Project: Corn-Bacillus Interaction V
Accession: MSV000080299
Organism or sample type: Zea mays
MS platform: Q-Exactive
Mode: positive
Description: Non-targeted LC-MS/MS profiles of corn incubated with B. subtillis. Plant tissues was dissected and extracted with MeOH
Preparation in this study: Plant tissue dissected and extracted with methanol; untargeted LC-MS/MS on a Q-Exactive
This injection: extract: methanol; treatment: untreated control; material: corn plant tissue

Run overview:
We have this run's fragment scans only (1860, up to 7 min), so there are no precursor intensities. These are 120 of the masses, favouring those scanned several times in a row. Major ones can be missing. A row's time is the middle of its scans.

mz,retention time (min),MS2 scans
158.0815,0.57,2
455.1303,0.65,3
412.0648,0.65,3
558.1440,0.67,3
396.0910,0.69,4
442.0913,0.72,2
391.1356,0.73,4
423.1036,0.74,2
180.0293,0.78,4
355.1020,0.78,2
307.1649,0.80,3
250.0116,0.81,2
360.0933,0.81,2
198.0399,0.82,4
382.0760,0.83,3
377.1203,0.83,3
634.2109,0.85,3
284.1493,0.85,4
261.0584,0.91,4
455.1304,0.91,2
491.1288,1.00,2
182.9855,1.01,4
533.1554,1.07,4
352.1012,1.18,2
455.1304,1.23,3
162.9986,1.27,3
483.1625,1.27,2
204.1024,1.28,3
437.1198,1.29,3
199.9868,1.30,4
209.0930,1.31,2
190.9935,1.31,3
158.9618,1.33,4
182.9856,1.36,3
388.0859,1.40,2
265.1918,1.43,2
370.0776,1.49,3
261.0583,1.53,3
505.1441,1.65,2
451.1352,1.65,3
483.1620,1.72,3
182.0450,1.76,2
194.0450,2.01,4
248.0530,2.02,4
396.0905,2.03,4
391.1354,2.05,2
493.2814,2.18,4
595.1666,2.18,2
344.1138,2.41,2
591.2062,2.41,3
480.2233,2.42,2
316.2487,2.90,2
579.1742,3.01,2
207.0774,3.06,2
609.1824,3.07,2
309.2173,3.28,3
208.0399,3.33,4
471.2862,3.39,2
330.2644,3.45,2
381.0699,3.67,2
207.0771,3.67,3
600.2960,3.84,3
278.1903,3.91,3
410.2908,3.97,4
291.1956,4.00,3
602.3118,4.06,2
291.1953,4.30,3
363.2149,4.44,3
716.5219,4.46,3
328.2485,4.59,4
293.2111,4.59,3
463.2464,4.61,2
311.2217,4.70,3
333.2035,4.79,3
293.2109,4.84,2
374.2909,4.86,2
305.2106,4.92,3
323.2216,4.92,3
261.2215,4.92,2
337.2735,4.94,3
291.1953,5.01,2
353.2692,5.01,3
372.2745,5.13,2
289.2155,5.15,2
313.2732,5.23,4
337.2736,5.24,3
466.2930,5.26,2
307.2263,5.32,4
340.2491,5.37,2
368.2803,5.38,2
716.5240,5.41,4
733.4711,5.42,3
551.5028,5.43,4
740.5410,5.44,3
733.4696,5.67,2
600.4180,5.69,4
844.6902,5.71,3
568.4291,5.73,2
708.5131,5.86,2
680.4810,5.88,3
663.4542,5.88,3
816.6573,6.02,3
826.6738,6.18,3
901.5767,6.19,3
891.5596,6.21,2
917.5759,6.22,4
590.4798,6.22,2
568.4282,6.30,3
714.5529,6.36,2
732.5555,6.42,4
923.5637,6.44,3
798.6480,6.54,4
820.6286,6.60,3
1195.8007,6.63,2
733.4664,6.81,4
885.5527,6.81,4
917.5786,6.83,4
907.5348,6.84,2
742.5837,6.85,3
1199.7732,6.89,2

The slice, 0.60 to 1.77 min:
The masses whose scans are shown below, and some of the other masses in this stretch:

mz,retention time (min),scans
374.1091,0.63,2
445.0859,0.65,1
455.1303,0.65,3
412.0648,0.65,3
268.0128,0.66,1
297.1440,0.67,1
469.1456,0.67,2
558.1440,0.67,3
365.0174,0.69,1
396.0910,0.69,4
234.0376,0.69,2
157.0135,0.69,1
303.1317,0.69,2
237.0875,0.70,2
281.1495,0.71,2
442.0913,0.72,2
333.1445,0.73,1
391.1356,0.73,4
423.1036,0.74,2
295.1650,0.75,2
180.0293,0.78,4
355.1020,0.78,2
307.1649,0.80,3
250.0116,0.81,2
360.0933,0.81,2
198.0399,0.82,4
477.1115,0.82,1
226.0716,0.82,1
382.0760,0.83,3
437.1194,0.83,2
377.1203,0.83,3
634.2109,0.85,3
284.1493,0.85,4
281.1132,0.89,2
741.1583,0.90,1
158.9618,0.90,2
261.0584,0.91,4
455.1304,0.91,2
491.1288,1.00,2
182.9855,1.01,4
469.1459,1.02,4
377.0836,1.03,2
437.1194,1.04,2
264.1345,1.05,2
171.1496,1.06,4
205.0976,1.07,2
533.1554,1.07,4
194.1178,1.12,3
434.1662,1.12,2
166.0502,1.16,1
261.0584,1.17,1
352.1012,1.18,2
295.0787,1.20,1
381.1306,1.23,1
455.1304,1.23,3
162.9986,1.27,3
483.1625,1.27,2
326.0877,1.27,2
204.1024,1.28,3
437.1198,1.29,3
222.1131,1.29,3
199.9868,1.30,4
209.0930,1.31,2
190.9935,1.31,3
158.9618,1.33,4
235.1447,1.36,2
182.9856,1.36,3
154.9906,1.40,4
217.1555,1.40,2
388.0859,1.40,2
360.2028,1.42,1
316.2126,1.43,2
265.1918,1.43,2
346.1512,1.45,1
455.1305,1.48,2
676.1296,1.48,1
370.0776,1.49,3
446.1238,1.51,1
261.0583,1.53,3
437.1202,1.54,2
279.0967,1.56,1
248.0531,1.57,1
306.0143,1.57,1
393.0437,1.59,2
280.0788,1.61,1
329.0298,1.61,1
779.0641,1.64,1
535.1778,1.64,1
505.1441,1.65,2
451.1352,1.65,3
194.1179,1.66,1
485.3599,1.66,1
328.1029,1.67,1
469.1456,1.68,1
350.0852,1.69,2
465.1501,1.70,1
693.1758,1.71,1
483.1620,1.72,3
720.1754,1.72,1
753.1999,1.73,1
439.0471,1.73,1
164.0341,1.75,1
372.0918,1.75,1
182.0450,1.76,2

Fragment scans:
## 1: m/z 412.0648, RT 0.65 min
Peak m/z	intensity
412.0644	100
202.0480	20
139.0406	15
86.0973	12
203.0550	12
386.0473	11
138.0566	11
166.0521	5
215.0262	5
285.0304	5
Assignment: [M+K]+ of C15H19NO10; a weak lead is DIMBOA + O-Hex, COc1ccc2c(c1)OC(OC1OC(CO)C(O)C(O)C1O)C(=O)N2O or something close to it. This ion alone may not settle the call. Estimated probability 0.63.
Assigned peaks: 412.0644: C15H19KNO10+ precursor; 386.0473: C13H17KNO10+ (loss of C2H2); 215.0262: C14H8K+; 203.0550: C8H11O6+; 202.0480: C6H13KNO4+; 86.0973: C5H12N+

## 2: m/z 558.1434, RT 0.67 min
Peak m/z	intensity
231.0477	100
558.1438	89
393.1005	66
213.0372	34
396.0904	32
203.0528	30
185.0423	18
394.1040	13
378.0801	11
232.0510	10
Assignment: Ion C21H29NNaO15+, likely [M+Na]+ of C21H29NO15; structure open. Estimated probability 0.78.
Assigned peaks: 558.1438: C21H29NNaO15+ precursor; 396.0904: C15H19NNaO10+; 393.1005: C13H22NaO12+; 378.0801: C15H17NNaO9+; 231.0477: C7H12NaO7+; 213.0372: C7H10NaO6+; 203.0528: C6H12NaO6+; 185.0423: C6H10NaO5+

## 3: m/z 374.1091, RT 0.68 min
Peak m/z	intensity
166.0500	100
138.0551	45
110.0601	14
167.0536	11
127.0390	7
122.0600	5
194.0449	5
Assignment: Appears at about the same time as scan 1, and together they fit one molecule, C15H19NO10, as [M+K]+ there and [M+H]+ here. [M+H]+ of C15H19NO10; probably DIMBOA + O-Hex, COc1ccc2c(c1)OC(OC1OC(CO)C(O)C(O)C1O)C(=O)N2O or a near isomer. Estimated probability 0.72.
Assigned peaks: 194.0449: C9H8NO4+; 166.0500: C8H8NO3+; 138.0551: C7H8NO2+; 127.0390: C6H7O3+; 122.0600: C7H8NO+; 110.0601: C6H8NO+

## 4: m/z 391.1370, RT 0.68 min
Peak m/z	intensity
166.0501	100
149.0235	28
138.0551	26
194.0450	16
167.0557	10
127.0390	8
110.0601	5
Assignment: Elutes with scan 1, and the two masses fit one molecule, C15H19NO10, as [M+K]+ there and [M+NH4]+ here. [M+NH4]+ of C15H19NO10; probably DIMBOA + O-Hex, COc1ccc2c(c1)OC(OC1OC(CO)C(O)C(O)C1O)C(=O)N2O or a near isomer. Estimated probability 0.71.
Assigned peaks: 194.0450: C9H8NO4+; 166.0501: C8H8NO3+; 149.0235: C8H5O3+; 138.0551: C7H8NO2+; 127.0390: C6H7O3+; 110.0601: C6H8NO+

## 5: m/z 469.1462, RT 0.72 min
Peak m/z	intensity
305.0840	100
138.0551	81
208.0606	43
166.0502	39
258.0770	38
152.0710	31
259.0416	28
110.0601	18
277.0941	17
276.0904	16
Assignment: Small ions: 152.0710 C8H10NO2+, 138.0551 C7H8NO2+, 110.0601 C6H8NO+. Ranked ion formulas (unconfirmed): C21H29N2O6S2+ 0.08. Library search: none.

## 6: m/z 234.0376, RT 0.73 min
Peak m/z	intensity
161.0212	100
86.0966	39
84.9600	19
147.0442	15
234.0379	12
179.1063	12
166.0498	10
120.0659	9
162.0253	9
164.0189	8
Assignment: Tentatively DIMBOA, COc1ccc2c(c1)OC(O)C(=O)N2O (C9H9NO5, [M+Na]+). This ion alone may not settle the call. Estimated probability 0.70.
Assigned peaks: 234.0379: C9H9NNaO5+ precursor; 166.0498: C8H8NO3+ (loss of CHNaO2); 161.0212: C7H6NaO3+ (loss of C2H3NO2); 147.0442: C9H7O2+ (loss of H2NNaO3)

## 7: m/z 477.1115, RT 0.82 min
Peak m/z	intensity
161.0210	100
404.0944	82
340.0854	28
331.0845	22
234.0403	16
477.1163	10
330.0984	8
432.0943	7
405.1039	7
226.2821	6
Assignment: Ranked ion formulas (unconfirmed): C23H20F3N2O4S+ 0.45. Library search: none.

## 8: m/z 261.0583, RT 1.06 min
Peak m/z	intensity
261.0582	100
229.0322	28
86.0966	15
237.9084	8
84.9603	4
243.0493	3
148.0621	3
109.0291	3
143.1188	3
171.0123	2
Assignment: Precursor loses CH4O to 229.0322. Small ions: 109.0291 C6H5O2+. No confident formula. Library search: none.

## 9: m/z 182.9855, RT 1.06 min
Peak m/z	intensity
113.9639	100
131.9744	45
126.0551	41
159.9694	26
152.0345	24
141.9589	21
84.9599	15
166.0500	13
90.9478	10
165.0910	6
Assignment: Reads as inorganic or metal-containing ion. Estimated probability 0.80.

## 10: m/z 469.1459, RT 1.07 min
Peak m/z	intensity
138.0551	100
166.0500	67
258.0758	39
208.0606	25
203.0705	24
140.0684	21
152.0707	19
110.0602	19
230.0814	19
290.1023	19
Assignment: Ranked ion formulas (unconfirmed): C20H25N2O11+ 0.78. Top candidate: [M+H]+ of C20H24N2O11. Under C20H25N2O11+: assigned product ions: 290.1023 C15H16NO5+, 258.0758 C14H12NO4+, 230.0814 C13H12NO3+, 208.0606 C10H10NO4+, 203.0705 C12H11O3+, 166.0500 C8H8NO3+, 152.0707 C8H10NO2+, 138.0551 C7H8NO2+, 110.0602 C6H8NO+. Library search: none.

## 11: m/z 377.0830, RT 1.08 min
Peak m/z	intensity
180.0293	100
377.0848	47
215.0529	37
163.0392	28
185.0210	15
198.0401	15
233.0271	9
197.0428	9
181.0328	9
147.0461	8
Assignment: Best ion formula, uncertain: C16H18NaO9+.

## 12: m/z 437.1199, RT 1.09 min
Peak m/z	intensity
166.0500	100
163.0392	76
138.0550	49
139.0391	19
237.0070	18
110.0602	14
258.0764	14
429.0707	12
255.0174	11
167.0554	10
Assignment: Small ions: 139.0391 C7H7O3+, 138.0550 C7H8NO2+, 110.0602 C6H8NO+. Ranked ion formulas (unconfirmed): C20H25N2O5S2+ 0.18. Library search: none.

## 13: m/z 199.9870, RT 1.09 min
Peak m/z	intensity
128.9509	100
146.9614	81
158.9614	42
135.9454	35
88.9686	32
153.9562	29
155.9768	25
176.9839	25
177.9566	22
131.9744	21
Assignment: Reads as inorganic or metal-containing ion. Estimated probability 0.80.

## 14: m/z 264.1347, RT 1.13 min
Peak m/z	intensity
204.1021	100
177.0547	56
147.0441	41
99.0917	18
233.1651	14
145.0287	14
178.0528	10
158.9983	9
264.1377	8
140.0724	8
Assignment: Best ion formula, uncertain: C13H18N3O3+. Estimated probability 0.59.
Candidates for C13H17N3O3 [M+H]+, with the chance of each: COc1ccc(OC)c2c1C1CC(N=C(N)N)C2O1 (0.10); none of these (0.90)
Assigned peaks: 204.1021: C12H14NO2+ (loss of CH4N2O); 177.0547: C10H9O3+ (loss of C3H9N3); 147.0441: C9H7O2+; 145.0287: C9H5O2+; 99.0917: C5H11N2+

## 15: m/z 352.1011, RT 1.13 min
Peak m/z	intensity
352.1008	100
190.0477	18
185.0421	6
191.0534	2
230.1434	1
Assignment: Ion C14H19NNaO8+, likely [M+Na]+ of C14H19NO8; structure open. Estimated probability 0.71.
Candidates for C14H19NO8 [M+Na]+, with the chance of each: Lithospermoside, N#CC=C1C=CC(O)C(O)C1OC1OC(CO)C(O)C(O)C1O (0.10); none of these (0.90)
Assigned peaks: 352.1008: C14H19NNaO8+ precursor; 190.0477: C8H9NNaO3+; 185.0421: C6H10NaO5+

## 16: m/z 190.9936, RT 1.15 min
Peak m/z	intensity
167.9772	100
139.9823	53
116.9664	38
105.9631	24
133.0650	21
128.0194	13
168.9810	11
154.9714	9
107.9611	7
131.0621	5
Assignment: Reads as inorganic or metal-containing ion. Estimated probability 0.80.

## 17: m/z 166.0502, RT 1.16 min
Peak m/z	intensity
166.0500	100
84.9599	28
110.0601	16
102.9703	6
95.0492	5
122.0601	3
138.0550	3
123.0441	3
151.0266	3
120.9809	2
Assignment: Likely calcium adduct ion: CaC2H12N3O3+. Estimated probability 0.59.

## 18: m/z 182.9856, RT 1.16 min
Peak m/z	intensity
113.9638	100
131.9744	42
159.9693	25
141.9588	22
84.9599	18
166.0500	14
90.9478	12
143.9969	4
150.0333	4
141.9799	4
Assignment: Reads as inorganic or metal-containing ion. Estimated probability 0.80.

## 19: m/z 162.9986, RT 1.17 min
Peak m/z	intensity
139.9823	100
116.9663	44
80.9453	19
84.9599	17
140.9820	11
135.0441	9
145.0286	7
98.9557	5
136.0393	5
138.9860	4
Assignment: Reads as inorganic or metal-containing ion. Estimated probability 0.80.

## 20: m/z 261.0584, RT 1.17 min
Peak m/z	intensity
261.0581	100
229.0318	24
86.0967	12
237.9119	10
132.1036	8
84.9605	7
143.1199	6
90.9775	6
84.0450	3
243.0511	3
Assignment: Precursor loses CH4O to 229.0318. Small ions: 84.0450 C4H6NO+. No confident formula. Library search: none.

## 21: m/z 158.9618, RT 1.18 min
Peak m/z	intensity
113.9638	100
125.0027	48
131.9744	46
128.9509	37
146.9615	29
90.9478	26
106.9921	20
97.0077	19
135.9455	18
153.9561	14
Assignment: Reads as salt cluster ion. Estimated probability 0.80.

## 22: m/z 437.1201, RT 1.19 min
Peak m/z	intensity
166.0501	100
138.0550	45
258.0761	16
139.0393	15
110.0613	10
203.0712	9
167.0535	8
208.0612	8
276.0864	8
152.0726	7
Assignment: Small ions: 139.0393 C7H7O3+, 138.0550 C7H8NO2+. No confident formula. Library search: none.

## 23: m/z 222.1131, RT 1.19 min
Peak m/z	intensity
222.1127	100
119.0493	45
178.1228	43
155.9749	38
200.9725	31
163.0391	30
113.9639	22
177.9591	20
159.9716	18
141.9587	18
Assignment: The ion is C12H16NO3+.

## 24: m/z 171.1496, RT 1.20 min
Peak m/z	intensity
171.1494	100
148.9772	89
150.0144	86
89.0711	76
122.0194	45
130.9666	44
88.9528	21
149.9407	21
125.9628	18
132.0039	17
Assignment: Best ion formula, uncertain: C9H19N2O+. A better scan would help confirm this. Much of the strong signal is not assigned to this ion.

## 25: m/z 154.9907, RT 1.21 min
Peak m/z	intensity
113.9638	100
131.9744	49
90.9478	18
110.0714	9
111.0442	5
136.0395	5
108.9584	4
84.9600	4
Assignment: Reads as inorganic or metal-containing ion. Estimated probability 0.80.

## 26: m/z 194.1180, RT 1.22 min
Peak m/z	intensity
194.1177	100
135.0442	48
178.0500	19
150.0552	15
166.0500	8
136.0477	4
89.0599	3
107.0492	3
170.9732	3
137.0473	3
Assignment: Ion C11H16NO2+, likely [M+H]+ of C11H15NO2; structure open. Estimated probability 0.72.
Assigned peaks: 194.1177: C11H16NO2+ precursor; 150.0552: C8H8NO2+ (loss of C3H8); 135.0442: C8H7O2+ (loss of C3H9N); 107.0492: C7H7O+ (loss of C4H9NO)

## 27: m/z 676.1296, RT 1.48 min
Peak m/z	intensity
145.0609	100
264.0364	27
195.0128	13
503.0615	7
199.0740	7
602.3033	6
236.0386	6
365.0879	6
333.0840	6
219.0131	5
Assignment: Ranked ion formulas (unconfirmed): C25H30N3O17S+ 0.55. Top candidate: [M+H]+ of C25H29N3O17S. Under C25H30N3O17S+: fragment formulas: 503.0615 C18H19N2O13S+, 264.0364 C8H10NO9+, 236.0386 C11H10NO3S+, 219.0131 C7H7O8+, 195.0128 C5H7O8+, 145.0609 C5H9N2O3+. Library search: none.

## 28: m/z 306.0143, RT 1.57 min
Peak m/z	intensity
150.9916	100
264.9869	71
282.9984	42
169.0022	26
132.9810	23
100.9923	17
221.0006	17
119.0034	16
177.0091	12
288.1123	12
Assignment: Likely iron adduct ion: FeC6H15N2O7Na+. Estimated probability 0.83.

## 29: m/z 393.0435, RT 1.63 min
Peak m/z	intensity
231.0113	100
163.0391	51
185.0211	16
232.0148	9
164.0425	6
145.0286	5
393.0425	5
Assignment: Tentatively 2-O-Caffeoylhydroxycitric acid, O=C(O)CC(O)(C(=O)O)C(OC(=O)C=Cc1ccc(O)c(O)c1)C(=O)O (C15H14O11, [M+Na]+). Estimated probability 0.59.
Candidates for C15H14O11 [M+Na]+, with the chance of each: 2-O-Caffeoylhydroxycitric acid, O=C(O)CC(O)(C(=O)O)C(OC(=O)C=Cc1ccc(O)c(O)c1)C(=O)O (0.59); none of these (0.41)
Assigned peaks: 393.0425: C15H14NaO11+ precursor; 231.0113: C6H8NaO8+; 185.0211: C9H6NaO3+; 163.0391: C9H7O3+; 145.0286: C9H5O2+

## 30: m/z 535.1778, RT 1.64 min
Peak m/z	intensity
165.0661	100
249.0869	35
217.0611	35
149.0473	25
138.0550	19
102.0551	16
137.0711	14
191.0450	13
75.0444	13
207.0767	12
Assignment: Small ions: 138.0550 C7H8NO2+, 137.0711 C7H9N2O+, 102.0551 C4H8NO2+, 75.0444 C3H7O2+. No confident formula. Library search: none.

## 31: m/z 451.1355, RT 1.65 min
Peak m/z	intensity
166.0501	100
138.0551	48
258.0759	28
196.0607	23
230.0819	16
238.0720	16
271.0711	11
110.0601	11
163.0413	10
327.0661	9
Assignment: Best ion formula, uncertain: C20H23N2O10+. Estimated probability 0.59.
Assigned peaks: 271.0711: C14H11N2O4+; 258.0759: C14H12NO4+; 238.0720: C11H12NO5+; 230.0819: C13H12NO3+; 196.0607: C9H10NO4+; 166.0501: C8H8NO3+; 138.0551: C7H8NO2+; 110.0601: C6H8NO+

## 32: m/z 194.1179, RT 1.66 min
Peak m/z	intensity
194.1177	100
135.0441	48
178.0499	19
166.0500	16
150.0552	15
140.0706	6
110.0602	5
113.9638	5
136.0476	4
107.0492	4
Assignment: Ion C11H16NO2+, likely [M+H]+ of C11H15NO2; structure open. Estimated probability 0.72.
Assigned peaks: 194.1177: C11H16NO2+ precursor; 150.0552: C8H8NO2+ (loss of C3H8); 140.0706: C7H10NO2+ (loss of C4H6); 135.0441: C8H7O2+ (loss of C3H9N); 110.0602: C6H8NO+ (loss of C5H8O); 107.0492: C7H7O+ (loss of C4H9NO)

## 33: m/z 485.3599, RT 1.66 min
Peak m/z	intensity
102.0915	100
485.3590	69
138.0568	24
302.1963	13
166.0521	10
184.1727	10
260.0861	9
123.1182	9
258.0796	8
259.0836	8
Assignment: Tentatively CC1(C)CC(OC(=O)CCC(=O)OC2CC(C)(C)N(CCO)C(C)(C)C2)CC(C)(C)N1CCO (C26H48N2O6, [M+H]+). Estimated probability 0.66.
Candidates for C26H48N2O6 [M+H]+, with the chance of each: CC1(C)CC(OC(=O)CCC(=O)OC2CC(C)(C)N(CCO)C(C)(C)C2)CC(C)(C)N1CCO (0.66); CCON1C(C)(C)CC(OC(=O)CCC(=O)OC2CC(C)(C)N(OCC)C(C)(C)C2)CC1(C)C (0.04); none of these (0.30)
Assigned peaks: 485.3590: C26H49N2O6+ precursor; 302.1963: C15H28NO5+; 166.0521: C11H6N2+•; 102.0915: C5H12NO+

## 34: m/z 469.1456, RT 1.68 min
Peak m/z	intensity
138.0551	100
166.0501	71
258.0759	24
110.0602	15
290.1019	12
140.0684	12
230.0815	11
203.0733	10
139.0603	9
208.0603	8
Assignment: Reads as metal adduct ion. Estimated probability 0.52.

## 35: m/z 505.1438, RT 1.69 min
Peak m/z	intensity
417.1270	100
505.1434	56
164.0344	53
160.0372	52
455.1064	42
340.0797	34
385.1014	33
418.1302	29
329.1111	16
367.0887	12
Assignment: Precursor loses C6H8O6 to 329.1111. Ranked ion formulas (unconfirmed): C27H25N2O6S+ 0.21. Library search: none.

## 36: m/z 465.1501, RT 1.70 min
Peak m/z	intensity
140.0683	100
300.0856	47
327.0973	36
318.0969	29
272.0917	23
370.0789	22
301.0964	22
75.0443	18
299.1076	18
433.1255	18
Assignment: Precursor loses CH4O to 433.1255. Small ions: 75.0443 C3H7O2+. No confident formula. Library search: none.

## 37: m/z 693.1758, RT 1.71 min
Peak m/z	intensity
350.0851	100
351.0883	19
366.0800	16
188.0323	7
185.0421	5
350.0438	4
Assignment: Formula only (level 4): C22H36N4O19S, [M+H]+.
Assigned peaks: 185.0421: C12H9S+

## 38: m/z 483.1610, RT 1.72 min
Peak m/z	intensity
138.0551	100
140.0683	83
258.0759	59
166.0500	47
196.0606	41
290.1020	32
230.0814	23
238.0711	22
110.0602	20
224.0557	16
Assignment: Best ion formula, uncertain: C21H27N2O11+. Estimated probability 0.62.
Assigned peaks: 290.1020: C15H16NO5+; 258.0759: C14H12NO4+; 238.0711: C11H12NO5+; 230.0814: C13H12NO3+; 224.0557: C10H10NO5+; 196.0606: C9H10NO4+; 166.0500: C8H8NO3+; 138.0551: C7H8NO2+; 110.0602: C6H8NO+

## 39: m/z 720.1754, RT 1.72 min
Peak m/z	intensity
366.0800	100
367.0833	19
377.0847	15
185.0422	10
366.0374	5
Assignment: Ranked ion formulas (unconfirmed): C30H35NNaO18+ 0.36. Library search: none.

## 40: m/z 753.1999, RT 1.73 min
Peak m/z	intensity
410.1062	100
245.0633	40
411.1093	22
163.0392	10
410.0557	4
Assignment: Ranked ion formulas (unconfirmed): C35H38NaO17+ 0.29. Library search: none.

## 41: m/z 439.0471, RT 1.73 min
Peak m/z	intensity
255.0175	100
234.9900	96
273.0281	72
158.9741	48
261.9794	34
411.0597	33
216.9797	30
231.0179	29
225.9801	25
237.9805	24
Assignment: Ranked ion formulas (unconfirmed): C14H19N2O10S2+ 0.32. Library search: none.

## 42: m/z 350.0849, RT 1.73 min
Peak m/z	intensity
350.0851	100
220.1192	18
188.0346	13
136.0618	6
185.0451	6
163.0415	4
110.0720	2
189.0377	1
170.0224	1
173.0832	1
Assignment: The ion is C14H17NNaO8+. A better scan would help confirm this.

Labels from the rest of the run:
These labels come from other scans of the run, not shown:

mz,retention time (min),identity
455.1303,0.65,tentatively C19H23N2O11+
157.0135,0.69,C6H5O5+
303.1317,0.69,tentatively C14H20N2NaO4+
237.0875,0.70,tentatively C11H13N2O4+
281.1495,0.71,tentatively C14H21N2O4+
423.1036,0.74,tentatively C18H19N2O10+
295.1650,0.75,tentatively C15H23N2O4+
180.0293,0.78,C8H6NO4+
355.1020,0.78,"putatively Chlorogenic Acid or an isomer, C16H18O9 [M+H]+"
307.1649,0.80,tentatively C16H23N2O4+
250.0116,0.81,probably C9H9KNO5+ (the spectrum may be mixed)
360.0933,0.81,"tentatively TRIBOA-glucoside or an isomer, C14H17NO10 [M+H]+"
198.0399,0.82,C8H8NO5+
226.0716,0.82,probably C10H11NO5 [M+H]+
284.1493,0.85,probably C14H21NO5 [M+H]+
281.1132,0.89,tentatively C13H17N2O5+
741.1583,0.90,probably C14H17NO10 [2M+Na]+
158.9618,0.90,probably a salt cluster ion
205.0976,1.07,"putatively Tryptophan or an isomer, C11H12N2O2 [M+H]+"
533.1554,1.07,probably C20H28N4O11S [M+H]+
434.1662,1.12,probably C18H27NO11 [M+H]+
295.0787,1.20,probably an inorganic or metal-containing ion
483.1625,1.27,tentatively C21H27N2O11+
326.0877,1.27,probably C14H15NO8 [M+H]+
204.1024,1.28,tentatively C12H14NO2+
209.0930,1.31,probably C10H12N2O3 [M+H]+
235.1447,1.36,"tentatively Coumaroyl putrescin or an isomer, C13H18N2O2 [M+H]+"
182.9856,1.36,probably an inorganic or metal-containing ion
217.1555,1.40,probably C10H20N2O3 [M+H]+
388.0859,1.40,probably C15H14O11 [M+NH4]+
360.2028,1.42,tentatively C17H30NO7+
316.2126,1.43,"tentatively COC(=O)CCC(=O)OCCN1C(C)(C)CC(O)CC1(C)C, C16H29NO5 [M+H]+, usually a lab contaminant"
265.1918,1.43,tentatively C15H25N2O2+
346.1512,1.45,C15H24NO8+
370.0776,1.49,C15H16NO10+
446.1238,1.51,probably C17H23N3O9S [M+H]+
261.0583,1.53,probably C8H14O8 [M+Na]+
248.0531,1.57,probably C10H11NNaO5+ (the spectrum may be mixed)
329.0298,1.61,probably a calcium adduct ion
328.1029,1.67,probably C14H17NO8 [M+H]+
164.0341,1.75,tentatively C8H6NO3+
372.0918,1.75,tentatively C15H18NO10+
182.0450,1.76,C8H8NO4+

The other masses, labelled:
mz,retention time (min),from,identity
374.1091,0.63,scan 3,"likely DIMBOA + O-Hex or an isomer, C15H19NO10 [M+H]+"
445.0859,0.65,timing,probably [2M+Na]+ of the molecule that gives 234.0376 (tentatively DIMBOA)
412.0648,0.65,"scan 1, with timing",probably [M+K]+ of the molecule that gives 374.1091 (likely DIMBOA + O-Hex or an isomer)
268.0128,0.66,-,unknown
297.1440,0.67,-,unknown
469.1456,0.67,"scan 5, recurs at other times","unknown (perhaps background, or a peak's tail)"
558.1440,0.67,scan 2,probably C21H29NO15 [M+Na]+
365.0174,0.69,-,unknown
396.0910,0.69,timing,probably [M+Na]+ of the molecule that gives 374.1091 (likely DIMBOA + O-Hex or an isomer)
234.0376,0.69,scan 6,"tentatively DIMBOA, C9H9NO5 [M+Na]+"
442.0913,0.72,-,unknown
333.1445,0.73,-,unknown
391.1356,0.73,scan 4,"likely DIMBOA + O-Hex or an isomer, C15H19NO10 [M+NH4]+"
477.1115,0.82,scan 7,unknown
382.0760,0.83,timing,probably [M+Na]+ of the molecule that gives 360.0933 (tentatively TRIBOA-glucoside or an isomer)
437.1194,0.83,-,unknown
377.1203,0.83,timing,probably [M+NH4]+ of the molecule that gives 360.0933 (tentatively TRIBOA-glucoside or an isomer)
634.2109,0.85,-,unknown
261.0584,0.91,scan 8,unknown
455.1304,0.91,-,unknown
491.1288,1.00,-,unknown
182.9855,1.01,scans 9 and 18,probably an inorganic or metal-containing ion
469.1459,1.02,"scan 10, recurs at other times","unknown (perhaps background, or a peak's tail)"
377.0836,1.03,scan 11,tentatively C16H18NaO9+
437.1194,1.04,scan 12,unknown
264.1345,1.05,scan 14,tentatively C13H18N3O3+
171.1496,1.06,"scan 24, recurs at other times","tentatively C9H19N2O+ (the spectrum may be mixed) (perhaps background, or a peak's tail)"
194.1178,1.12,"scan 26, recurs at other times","probably C11H15NO2 [M+H]+ (perhaps background, or a peak's tail)"
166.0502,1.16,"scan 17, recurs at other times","probably a calcium adduct ion (perhaps background, or a peak's tail)"
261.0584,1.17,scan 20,unknown
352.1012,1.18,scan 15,probably C14H19NO8 [M+Na]+
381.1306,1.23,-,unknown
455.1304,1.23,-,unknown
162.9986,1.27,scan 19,probably an inorganic or metal-containing ion
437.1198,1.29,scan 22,unknown
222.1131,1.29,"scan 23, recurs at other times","probably C12H16NO3+ (perhaps background, or a peak's tail)"
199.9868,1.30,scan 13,probably an inorganic or metal-containing ion
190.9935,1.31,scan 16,probably an inorganic or metal-containing ion
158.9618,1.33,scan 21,probably a salt cluster ion
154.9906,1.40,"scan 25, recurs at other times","probably an inorganic or metal-containing ion (perhaps background, or a peak's tail)"
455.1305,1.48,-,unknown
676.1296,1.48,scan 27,unknown
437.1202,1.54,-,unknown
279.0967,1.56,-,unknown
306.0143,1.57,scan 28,probably an iron adduct ion
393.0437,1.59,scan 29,"tentatively 2-O-Caffeoylhydroxycitric acid, C15H14O11 [M+Na]+"
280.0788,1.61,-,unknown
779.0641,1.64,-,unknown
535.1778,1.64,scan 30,unknown
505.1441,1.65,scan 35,unknown
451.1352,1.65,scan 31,tentatively C20H23N2O10+
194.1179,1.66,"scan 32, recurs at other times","probably C11H15NO2 [M+H]+ (perhaps background, or a peak's tail)"
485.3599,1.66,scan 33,"tentatively CC1(C)CC(OC(=O)CCC(=O)OC2CC(C)(C)N(CCO)C(C)(C)C2)CC(C)(C)N1CCO, C26H48N2O6 [M+H]+, usually a lab contaminant"
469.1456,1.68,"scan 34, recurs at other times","probably a metal adduct ion (perhaps background, or a peak's tail)"
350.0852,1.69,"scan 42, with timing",probably [M+Na]+ of the molecule that gives 328.1029 (C14H17NO8)
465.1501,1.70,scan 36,unknown
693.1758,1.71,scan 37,probably C22H36N4O19S [M+H]+
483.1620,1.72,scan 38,tentatively C21H27N2O11+
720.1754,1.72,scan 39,unknown
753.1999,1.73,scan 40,unknown
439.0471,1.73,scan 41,unknown

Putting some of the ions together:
- At 0.63 min, 3 masses probably come from one molecule, likely DIMBOA + O-Hex or an isomer (C15H19NO10): 374.1091 [M+H]+, 396.0910 [M+Na]+ and 412.0648 [M+K]+.
- At 0.69 min, 2 masses probably come from one molecule, tentatively DIMBOA (C9H9NO5): 234.0376 [M+Na]+ and 445.0859 [2M+Na]+.
- At 0.81 min, 3 masses probably come from one molecule, tentatively TRIBOA-glucoside or an isomer (C14H17NO10): 360.0933 [M+H]+, 382.0760 [M+Na]+ and 377.1203 [M+NH4]+.
- At 1.67 min, 2 masses probably come from one molecule, C14H17NO8: 328.1029 [M+H]+ and 350.0852 [M+Na]+.